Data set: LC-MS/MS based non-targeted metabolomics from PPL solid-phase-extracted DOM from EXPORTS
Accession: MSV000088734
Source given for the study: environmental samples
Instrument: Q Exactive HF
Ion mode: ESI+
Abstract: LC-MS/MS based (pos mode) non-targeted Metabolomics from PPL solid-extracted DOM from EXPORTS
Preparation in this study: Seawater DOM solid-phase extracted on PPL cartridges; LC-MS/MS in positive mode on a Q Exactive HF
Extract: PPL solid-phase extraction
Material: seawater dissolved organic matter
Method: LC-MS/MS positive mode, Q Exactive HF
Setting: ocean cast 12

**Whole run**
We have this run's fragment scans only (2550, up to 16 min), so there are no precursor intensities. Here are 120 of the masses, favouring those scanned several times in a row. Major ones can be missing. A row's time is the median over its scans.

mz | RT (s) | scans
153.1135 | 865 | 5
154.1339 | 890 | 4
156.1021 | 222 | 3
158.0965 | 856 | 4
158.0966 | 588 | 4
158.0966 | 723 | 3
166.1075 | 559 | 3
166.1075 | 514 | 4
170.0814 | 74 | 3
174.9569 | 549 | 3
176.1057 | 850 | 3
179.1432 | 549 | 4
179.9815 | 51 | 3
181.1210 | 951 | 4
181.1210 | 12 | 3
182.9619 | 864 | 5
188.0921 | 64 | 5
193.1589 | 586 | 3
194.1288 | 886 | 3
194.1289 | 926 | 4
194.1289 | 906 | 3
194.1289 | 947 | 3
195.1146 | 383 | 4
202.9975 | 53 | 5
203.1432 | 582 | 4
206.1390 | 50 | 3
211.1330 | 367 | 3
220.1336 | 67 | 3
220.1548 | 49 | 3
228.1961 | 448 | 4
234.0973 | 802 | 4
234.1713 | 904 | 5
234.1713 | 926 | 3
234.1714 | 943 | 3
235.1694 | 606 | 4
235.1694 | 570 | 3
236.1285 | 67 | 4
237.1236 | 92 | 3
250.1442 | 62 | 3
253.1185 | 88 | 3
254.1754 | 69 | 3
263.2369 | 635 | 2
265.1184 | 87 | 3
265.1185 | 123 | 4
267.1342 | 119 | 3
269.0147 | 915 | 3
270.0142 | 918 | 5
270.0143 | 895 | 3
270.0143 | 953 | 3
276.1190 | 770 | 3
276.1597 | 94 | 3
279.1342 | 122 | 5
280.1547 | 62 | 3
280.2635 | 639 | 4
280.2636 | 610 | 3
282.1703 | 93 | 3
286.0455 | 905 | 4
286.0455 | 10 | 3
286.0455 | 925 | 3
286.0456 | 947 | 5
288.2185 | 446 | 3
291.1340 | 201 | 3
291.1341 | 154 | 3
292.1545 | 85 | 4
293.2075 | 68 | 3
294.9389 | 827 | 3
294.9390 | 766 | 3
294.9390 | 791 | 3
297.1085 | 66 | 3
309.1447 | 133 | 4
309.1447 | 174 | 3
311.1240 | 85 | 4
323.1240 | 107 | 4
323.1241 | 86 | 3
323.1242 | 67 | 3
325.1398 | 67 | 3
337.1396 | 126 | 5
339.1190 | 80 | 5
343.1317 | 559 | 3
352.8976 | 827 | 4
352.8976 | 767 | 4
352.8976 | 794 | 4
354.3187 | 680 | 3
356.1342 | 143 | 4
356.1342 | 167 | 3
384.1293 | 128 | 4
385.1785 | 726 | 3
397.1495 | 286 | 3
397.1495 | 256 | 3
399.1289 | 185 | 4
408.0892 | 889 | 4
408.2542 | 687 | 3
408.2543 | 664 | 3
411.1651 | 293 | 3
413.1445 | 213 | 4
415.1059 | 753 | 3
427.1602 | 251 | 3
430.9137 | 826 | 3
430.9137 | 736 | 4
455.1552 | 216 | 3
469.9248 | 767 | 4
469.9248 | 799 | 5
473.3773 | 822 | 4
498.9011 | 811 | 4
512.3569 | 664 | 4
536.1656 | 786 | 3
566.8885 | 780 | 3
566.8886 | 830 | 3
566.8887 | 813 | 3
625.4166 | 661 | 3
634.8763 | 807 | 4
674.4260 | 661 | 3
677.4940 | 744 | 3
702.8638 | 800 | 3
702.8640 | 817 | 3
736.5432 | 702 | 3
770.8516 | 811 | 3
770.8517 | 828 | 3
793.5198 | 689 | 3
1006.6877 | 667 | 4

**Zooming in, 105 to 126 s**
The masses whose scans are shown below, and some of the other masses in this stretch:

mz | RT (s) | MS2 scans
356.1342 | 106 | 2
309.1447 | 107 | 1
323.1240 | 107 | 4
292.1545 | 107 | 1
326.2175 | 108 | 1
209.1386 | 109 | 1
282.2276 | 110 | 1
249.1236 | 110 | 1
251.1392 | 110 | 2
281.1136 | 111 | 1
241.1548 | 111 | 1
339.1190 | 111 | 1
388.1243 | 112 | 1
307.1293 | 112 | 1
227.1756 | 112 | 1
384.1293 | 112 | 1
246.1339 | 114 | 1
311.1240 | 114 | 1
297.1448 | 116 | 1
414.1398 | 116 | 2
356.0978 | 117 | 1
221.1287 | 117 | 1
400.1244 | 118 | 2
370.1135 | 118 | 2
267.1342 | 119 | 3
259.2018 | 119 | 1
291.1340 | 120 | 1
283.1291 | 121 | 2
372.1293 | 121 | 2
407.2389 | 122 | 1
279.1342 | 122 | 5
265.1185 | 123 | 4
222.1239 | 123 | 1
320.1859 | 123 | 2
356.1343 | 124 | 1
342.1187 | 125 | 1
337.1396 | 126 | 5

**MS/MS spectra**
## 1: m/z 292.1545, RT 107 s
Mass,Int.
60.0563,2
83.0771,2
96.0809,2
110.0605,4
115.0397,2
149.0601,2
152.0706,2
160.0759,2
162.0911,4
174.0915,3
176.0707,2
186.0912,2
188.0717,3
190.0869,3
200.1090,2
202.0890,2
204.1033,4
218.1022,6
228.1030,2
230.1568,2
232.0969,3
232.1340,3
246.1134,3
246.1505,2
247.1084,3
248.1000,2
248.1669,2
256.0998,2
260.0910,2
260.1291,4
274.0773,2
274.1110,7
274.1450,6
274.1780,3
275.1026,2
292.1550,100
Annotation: Ion C16H22NO4+, likely [M+H]+ of C16H21NO4; structure open.
Annotated peaks: 292.1550 = C16H22NO4+ (precursor); 274.1450 = C16H20NO3+ loss of H2O; 260.1291 = C15H18NO3+ loss of CH4O; 246.1505 = C15H20NO2+ loss of CH2O2; 246.1134 = C14H16NO3+ loss of C2H6O; 232.1340 = C14H18NO2+ loss of C2H4O2; 232.0969 = C13H14NO3+ loss of C3H8O; 228.1030 = C14H14NO2+; 204.1033 = C12H14NO2+ loss of C4H8O2; 190.0869 = C11H12NO2+; 188.0717 = C11H10NO2+; 186.0912 = C12H12NO+; 176.0707 = C10H10NO2+; 174.0915 = C11H12NO+; 162.0911 = C10H12NO+; 160.0759 = C10H10NO+; 152.0706 = C8H10NO2+; 149.0601 = C9H9O2+; 115.0397 = C5H7O3+; 110.0605 = C6H8NO+; 96.0809 = C6H10N+
Possible structures for C16H21NO4 [M+H]+ (probability): 4-cyano-4-(3,4-dimethoxyphenyl)-5-methylhexanoic acid, COc1ccc(C(C#N)(CCC(=O)O)C(C)C)cc1OC, p=0.15; CC1(C(=O)O)CCC(C(=O)Nc2ccccc2O)C1(C)C, p=0.03; something else, p=0.82

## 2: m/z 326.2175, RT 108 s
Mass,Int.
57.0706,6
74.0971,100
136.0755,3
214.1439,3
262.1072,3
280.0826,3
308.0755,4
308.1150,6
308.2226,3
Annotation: By mass alone: 74.0971 C4H12N+, 57.0706 C4H9+. Ranked ion formulas (unconfirmed): C14H32NO7+, score 0.47.

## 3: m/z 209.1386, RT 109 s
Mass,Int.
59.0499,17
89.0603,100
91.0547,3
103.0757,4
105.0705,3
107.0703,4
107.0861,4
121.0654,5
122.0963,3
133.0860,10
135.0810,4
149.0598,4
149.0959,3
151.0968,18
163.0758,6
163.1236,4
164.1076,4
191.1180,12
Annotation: Ion C9H21O5+, likely [M+H]+ of C9H20O5; structure open. Likely class: Organooxygen compounds.
Annotated peaks: 151.0968 = C6H15O4+ loss of C3H6O; 133.0860 = C6H13O3+ loss of C3H8O2; 121.0654 = C8H9O+; 107.0861 = C8H11+; 89.0603 = C4H9O2+; 59.0499 = C3H7O+
Possible structures for C9H20O5 [M+H]+ (probability): 2-[2-[2-(2-hydroxyethoxy)ethoxy]ethoxy]propan-1-ol, CC(CO)OCCOCCOCCO (in silico), p=0.05; 1-[2-[2-(2-hydroxyethoxy)ethoxy]ethoxy]propan-1-ol, CCC(O)OCCOCCOCCO, p=0.05; 3-[2-[2-(2-hydroxyethoxy)ethoxy]ethoxy]propan-1-ol, OCCCOCCOCCOCCO (in silico), p=0.03; something else, p=0.87

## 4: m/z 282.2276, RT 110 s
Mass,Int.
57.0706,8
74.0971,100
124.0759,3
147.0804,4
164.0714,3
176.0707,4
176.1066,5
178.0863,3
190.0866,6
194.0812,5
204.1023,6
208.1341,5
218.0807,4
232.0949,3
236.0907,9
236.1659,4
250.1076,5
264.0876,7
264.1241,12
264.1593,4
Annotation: By mass alone: 74.0971 C4H12N+, 57.0706 C4H9+.

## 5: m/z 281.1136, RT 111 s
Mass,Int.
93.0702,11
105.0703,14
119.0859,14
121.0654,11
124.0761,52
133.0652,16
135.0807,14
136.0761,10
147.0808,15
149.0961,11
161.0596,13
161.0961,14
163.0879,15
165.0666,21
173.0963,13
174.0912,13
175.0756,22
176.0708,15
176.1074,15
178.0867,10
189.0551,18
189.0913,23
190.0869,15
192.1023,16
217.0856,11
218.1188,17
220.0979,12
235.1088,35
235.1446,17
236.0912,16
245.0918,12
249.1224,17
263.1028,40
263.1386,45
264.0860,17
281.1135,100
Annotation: Ion C13H17N2O5+, likely [M+H]+ of C13H16N2O5; structure open.
Annotated peaks: 281.1135 = C13H17N2O5+ (precursor); 263.1028 = C13H15N2O4+ loss of H2O; 235.1088 = C12H15N2O3+ loss of CH2O2; 220.0979 = C12H14NO3+ loss of CH3NO2; 192.1023 = C11H14NO2+ loss of C2H3NO3; 190.0869 = C11H12NO2+ loss of C2H5NO3; 189.0913 = C12H13O2+ loss of CH4N2O3; 189.0551 = C11H9O3+ loss of C2H8N2O2; 178.0867 = C10H12NO2+; 176.1074 = C11H14NO+; 176.0708 = C10H10NO2+; 175.0756 = C11H11O2+; 174.0912 = C11H12NO+; 173.0963 = C12H13O+; 165.0666 = C8H9N2O2+; 163.0879 = C9H11N2O+; 161.0961 = C11H13O+; 161.0596 = C10H9O2+; 149.0961 = C10H13O+; 147.0808 = C10H11O+; 136.0761 = C8H10NO+; 135.0807 = C9H11O+; 133.0652 = C9H9O+; 124.0761 = C7H10NO+; 121.0654 = C8H9O+; 119.0859 = C9H11+; 105.0703 = C8H9+; 93.0702 = C7H9+

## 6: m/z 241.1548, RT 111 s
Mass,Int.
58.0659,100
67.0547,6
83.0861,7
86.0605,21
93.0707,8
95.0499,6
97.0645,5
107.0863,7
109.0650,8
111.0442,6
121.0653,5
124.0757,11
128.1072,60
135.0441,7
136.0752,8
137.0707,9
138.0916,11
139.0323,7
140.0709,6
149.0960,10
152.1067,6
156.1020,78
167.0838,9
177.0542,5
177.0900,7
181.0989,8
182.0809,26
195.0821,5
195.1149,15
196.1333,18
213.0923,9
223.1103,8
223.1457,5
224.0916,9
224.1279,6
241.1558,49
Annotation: Ion C12H21N2O3+, likely [M+H]+ of C12H20N2O3; structure open.
Annotated peaks: 241.1558 = C12H21N2O3+ (precursor); 224.1279 = C12H18NO3+ loss of NH3; 223.1457 = C12H19N2O2+ loss of H2O; 196.1333 = C11H18NO2+ loss of CH3NO; 182.0809 = C9H12NO3+ loss of C3H9N; 156.1020 = C8H14NO2+ loss of C4H7NO; 152.1067 = C9H14NO+ loss of C3H7NO2; 149.0960 = C10H13O+ loss of C2H8N2O2; 140.0709 = C7H10NO2+; 138.0916 = C8H12NO+; 137.0707 = C7H9N2O+; 136.0752 = C8H10NO+; 128.1072 = C7H14NO+; 124.0757 = C7H10NO+; 121.0653 = C8H9O+; 111.0442 = C6H7O2+; 109.0650 = C7H9O+; 107.0863 = C8H11+; 97.0645 = C6H9O+; 95.0499 = C6H7O+; 93.0707 = C7H9+; 86.0605 = C4H8NO+; 83.0861 = C6H11+; 67.0547 = C5H7+; 58.0659 = C3H8N+

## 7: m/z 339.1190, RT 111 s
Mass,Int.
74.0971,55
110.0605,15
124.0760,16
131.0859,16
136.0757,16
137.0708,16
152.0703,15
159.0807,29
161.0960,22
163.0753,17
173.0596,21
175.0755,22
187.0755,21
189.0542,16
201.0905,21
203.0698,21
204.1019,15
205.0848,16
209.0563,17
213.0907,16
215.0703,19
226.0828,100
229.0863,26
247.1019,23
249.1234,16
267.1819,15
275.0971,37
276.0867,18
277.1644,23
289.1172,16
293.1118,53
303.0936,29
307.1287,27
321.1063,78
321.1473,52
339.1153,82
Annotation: Ion formula probably C15H19N2O7+. This scan alone may not settle the call.

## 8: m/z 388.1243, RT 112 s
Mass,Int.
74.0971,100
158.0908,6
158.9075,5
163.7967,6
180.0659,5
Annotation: Ion formula probably C16H22NO10+. Another ion of the same compound would help confirm this.
Annotated peaks: 180.0659 = C9H10NO3+; 74.0971 = C4H12N+

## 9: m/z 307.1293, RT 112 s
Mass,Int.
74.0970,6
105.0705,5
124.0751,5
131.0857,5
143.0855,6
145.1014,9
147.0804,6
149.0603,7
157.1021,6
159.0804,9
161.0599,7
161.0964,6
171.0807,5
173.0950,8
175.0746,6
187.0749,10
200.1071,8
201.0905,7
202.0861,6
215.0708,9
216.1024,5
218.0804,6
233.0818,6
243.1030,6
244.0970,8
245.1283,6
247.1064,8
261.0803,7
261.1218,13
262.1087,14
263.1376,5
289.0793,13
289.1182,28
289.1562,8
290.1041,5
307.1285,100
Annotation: Ion formula probably C15H19N2O5+.
Annotated peaks: 307.1285 = C15H19N2O5+ (precursor); 290.1041 = C15H16NO5+ loss of NH3; 262.1087 = C14H16NO4+ loss of CH3NO; 245.1283 = C14H17N2O2+ loss of CH2O3; 244.0970 = C14H14NO3+ loss of CH5NO2; 233.0818 = C13H13O4+ loss of C2H6N2O; 216.1024 = C13H14NO2+ loss of C2H5NO3; 215.0708 = C13H11O3+ loss of C2H8N2O2; 202.0861 = C12H12NO2+; 200.1071 = C13H14NO+; 171.0807 = C12H11O+; 161.0964 = C11H13O+; 161.0599 = C10H9O2+; 159.0804 = C11H11O+; 157.1021 = C12H13+; 149.0603 = C9H9O2+; 147.0804 = C10H11O+; 145.1014 = C11H13+; 143.0855 = C11H11+; 131.0857 = C10H11+; 124.0751 = C7H10NO+; 105.0705 = C8H9+; 74.0970 = C4H12N+

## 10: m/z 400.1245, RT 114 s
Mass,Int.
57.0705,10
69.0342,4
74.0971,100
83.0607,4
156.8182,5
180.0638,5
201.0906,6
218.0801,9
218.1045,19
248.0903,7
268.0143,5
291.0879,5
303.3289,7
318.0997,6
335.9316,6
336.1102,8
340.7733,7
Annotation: Ranked ion formulas (unconfirmed): C14H24N3NaO7P+, score 0.58. Top candidate: [M+Na]+ of C14H24N3O7P. If C14H24N3NaO7P+: fragments: 336.1102 C13H20N3NaO4P+, 291.0879 C12H17N2NaO3P+, 180.0638 C7H11NNaO3+, 83.0607 C4H7N2+, 74.0971 C4H12N+, 69.0342 C4H5O+, 57.0705 C4H9+.

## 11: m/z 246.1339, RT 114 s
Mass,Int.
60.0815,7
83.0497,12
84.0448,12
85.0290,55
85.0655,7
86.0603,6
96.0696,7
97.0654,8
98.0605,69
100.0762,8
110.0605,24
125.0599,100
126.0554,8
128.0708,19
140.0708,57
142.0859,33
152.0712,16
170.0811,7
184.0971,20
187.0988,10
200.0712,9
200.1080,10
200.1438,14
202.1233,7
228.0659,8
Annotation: Lipid: CAR 4:1;O (C11H19NO5, [M+H]+).
Annotated peaks: 184.0971 = C9H14NO3+ loss of C2H6O2; 170.0811 = C8H12NO3+ loss of C3H8O2; 152.0712 = C8H10NO2+; 142.0859 = C7H12NO2+; 140.0708 = C7H10NO2+; 128.0708 = C6H10NO2+; 126.0554 = C6H8NO2+; 125.0599 = C7H9O2+; 110.0605 = C6H8NO+; 100.0762 = C5H10NO+; 98.0605 = C5H8NO+; 97.0654 = C6H9O+; 86.0603 = C4H8NO+; 85.0655 = C5H9O+; 85.0290 = C4H5O2+; 84.0448 = C4H6NO+; 83.0497 = C5H7O+; 60.0815 = C3H10N+

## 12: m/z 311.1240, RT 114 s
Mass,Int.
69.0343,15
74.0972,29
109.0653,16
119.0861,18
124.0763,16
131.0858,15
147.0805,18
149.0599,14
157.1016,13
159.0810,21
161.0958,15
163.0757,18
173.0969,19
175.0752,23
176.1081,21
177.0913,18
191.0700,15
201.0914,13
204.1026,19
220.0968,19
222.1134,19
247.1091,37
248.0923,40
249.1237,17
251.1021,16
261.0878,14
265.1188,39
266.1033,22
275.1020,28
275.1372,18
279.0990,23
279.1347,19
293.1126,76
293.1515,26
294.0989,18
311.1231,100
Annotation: Ion C14H19N2O6+, likely [M+H]+ of C14H18N2O6; structure open.
Annotated peaks: 311.1231 = C14H19N2O6+ (precursor); 294.0989 = C14H16NO6+ loss of NH3; 279.0990 = C13H15N2O5+ loss of CH4O; 266.1033 = C13H16NO5+ loss of CH3NO; 265.1188 = C13H17N2O4+ loss of CH2O2; 261.0878 = C13H13N2O4+; 249.1237 = C13H17N2O3+ loss of CH2O3; 248.0923 = C13H14NO4+ loss of CH5NO2; 247.1091 = C13H15N2O3+ loss of CH2O2 + H2O; 222.1134 = C12H16NO3+ loss of C2H3NO3; 220.0968 = C12H14NO3+ loss of C2H5NO3; 204.1026 = C12H14NO2+; 201.0914 = C13H13O2+; 191.0700 = C11H11O3+; 177.0913 = C11H13O2+; 176.1081 = C11H14NO+; 175.0752 = C11H11O2+; 173.0969 = C12H13O+; 163.0757 = C10H11O2+; 161.0958 = C11H13O+; 159.0810 = C11H11O+; 157.1016 = C12H13+; 149.0599 = C9H9O2+; 147.0805 = C10H11O+; 131.0858 = C10H11+; 124.0763 = C7H10NO+; 119.0861 = C9H11+; 109.0653 = C7H9O+; 74.0972 = C4H12N+; 69.0343 = C4H5O+
Possible structures for C14H18N2O6 [M+H]+ (probability): NC(=O)CCC(NC(Cc1ccc(O)cc1)C(=O)O)C(=O)O, p=0.33; Glutamyltyrosine, NC(CCC(=O)NC(Cc1ccc(O)cc1)C(=O)O)C(=O)O, p=0.05; NC(Cc1ccc(O)cc1C(=O)C(N)CCC(=O)O)C(=O)O, p=0.04; something else, p=0.58

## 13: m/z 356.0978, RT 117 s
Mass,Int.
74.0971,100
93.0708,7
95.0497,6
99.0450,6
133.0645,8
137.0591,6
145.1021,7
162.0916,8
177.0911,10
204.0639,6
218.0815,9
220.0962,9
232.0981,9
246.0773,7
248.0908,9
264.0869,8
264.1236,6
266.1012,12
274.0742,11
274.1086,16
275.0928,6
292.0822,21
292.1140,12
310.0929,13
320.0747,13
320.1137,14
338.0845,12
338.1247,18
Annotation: Ion formula probably C15H18NO9+.
Annotated peaks: 310.0929 = C14H16NO7+ loss of CH2O2; 292.0822 = C14H14NO6+ loss of CH2O2 + H2O; 264.0869 = C13H14NO5+ loss of C2H4O4; 246.0773 = C13H12NO4+; 232.0981 = C13H14NO3+; 218.0815 = C12H12NO3+; 177.0911 = C11H13O2+; 162.0916 = C10H12NO+; 145.1021 = C11H13+; 133.0645 = C9H9O+; 99.0450 = C5H7O2+; 95.0497 = C6H7O+; 93.0708 = C7H9+; 74.0971 = C4H12N+

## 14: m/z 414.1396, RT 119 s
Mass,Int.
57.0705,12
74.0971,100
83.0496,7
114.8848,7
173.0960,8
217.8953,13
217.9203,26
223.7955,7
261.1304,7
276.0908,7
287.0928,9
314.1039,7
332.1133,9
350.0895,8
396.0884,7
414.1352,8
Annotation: By mass alone: 83.0496 C5H7O+, 74.0971 C4H12N+, 57.0705 C4H9+.

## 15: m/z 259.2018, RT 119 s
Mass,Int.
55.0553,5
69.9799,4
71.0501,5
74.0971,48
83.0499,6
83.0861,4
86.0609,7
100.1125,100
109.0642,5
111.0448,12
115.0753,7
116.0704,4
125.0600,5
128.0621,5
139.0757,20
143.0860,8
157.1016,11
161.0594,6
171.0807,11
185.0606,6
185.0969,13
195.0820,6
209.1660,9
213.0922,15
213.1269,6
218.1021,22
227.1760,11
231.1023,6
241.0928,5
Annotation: [M+H]+ of C13H26N2O3; best candidate, uncertain: 7-(6-aminohexylamino)-7-oxoheptanoic acid, NCCCCCCNC(=O)CCCCCC(=O)O. Likely class: Fatty Acyls.
Annotated peaks: 227.1760 = C12H23N2O2+ loss of CH4O; 209.1660 = C12H21N2O+; 139.0757 = C8H11O2+; 125.0600 = C7H9O2+; 116.0704 = C5H10NO2+; 115.0753 = C6H11O2+; 111.0448 = C6H7O2+; 109.0642 = C7H9O+; 100.1125 = C6H14N+; 86.0609 = C4H8NO+; 83.0861 = C6H11+; 83.0499 = C5H7O+; 74.0971 = C4H12N+; 71.0501 = C4H7O+; 55.0553 = C4H7+
Possible structures for C13H26N2O3 [M+H]+ (probability): 7-(6-aminohexylamino)-7-oxoheptanoic acid, NCCCCCCNC(=O)CCCCCC(=O)O, p=0.60; methyl 6-(6-aminohexylamino)-6-oxohexanoate, COC(=O)CCCCC(=O)NCCCCCCN, p=0.08; something else, p=0.32

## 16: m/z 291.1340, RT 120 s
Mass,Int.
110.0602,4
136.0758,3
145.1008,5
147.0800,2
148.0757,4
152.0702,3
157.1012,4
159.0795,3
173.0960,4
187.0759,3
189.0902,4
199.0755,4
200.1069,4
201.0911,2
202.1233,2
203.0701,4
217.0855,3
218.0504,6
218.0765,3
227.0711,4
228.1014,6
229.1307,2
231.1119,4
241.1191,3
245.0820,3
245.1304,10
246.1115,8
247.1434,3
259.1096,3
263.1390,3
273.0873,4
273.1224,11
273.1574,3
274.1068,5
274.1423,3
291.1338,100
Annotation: Ion formula probably C15H19N2O4+.

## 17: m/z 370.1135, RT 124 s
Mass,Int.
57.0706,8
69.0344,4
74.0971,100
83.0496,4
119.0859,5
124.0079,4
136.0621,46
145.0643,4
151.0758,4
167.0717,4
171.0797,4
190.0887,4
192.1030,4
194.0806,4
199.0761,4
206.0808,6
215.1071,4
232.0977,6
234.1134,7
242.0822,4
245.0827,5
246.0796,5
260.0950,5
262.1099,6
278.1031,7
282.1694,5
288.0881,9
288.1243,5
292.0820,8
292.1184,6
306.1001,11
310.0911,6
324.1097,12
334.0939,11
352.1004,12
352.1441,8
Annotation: Ion formula probably C16H20NO9+. This scan alone may not settle the call.
Annotated peaks: 334.0939 = C16H16NO7+ loss of 2 H2O; 324.1097 = C15H18NO7+ loss of CH2O2; 292.1184 = C15H18NO5+ loss of CH2O4; 292.0820 = C14H14NO6+ loss of C2H6O3; 288.0881 = C15H14NO5+; 278.1031 = C14H16NO5+ loss of C2H4O4; 242.0822 = C14H12NO3+; 234.1134 = C13H16NO3+; 232.0977 = C13H14NO3+; 206.0808 = C11H12NO3+; 192.1030 = C11H14NO2+; 151.0758 = C9H11O2+; 119.0859 = C9H11+; 83.0496 = C5H7O+; 74.0971 = C4H12N+; 69.0344 = C4H5O+; 57.0706 = C4H9+

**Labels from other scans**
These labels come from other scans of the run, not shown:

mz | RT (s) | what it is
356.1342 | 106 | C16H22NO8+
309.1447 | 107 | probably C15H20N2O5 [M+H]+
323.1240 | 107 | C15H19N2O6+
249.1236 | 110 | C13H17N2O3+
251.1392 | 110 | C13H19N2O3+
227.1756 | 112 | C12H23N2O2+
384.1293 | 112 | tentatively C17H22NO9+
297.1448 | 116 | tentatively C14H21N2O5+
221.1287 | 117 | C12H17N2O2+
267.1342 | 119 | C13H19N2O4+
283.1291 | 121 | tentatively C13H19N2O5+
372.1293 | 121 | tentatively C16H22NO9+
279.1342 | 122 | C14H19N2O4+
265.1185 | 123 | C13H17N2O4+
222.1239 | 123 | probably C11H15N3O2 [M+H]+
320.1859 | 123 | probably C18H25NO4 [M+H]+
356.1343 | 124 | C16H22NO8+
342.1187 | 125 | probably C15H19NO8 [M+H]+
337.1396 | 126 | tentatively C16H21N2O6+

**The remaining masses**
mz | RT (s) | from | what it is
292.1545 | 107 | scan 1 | probably C16H21NO4 [M+H]+
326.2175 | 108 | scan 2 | no label
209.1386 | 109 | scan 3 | probably C9H20O5 [M+H]+
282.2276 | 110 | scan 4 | no label
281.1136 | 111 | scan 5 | probably C13H16N2O5 [M+H]+
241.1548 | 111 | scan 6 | probably C12H20N2O3 [M+H]+
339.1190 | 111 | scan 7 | tentatively C15H19N2O7+
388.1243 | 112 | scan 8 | tentatively C16H22NO10+
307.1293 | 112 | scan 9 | tentatively C15H19N2O5+
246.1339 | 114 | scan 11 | CAR 4:1;O, C11H19NO5 [M+H]+
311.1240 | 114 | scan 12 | probably C14H18N2O6 [M+H]+
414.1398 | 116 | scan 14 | no label
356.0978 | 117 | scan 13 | tentatively C15H18NO9+
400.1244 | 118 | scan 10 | no label
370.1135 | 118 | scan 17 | tentatively C16H20NO9+
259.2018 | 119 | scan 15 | tentatively 7-(6-aminohexylamino)-7-oxoheptanoic acid, C13H26N2O3 [M+H]+, usually a lab contaminant
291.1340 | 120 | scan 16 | tentatively C15H19N2O4+
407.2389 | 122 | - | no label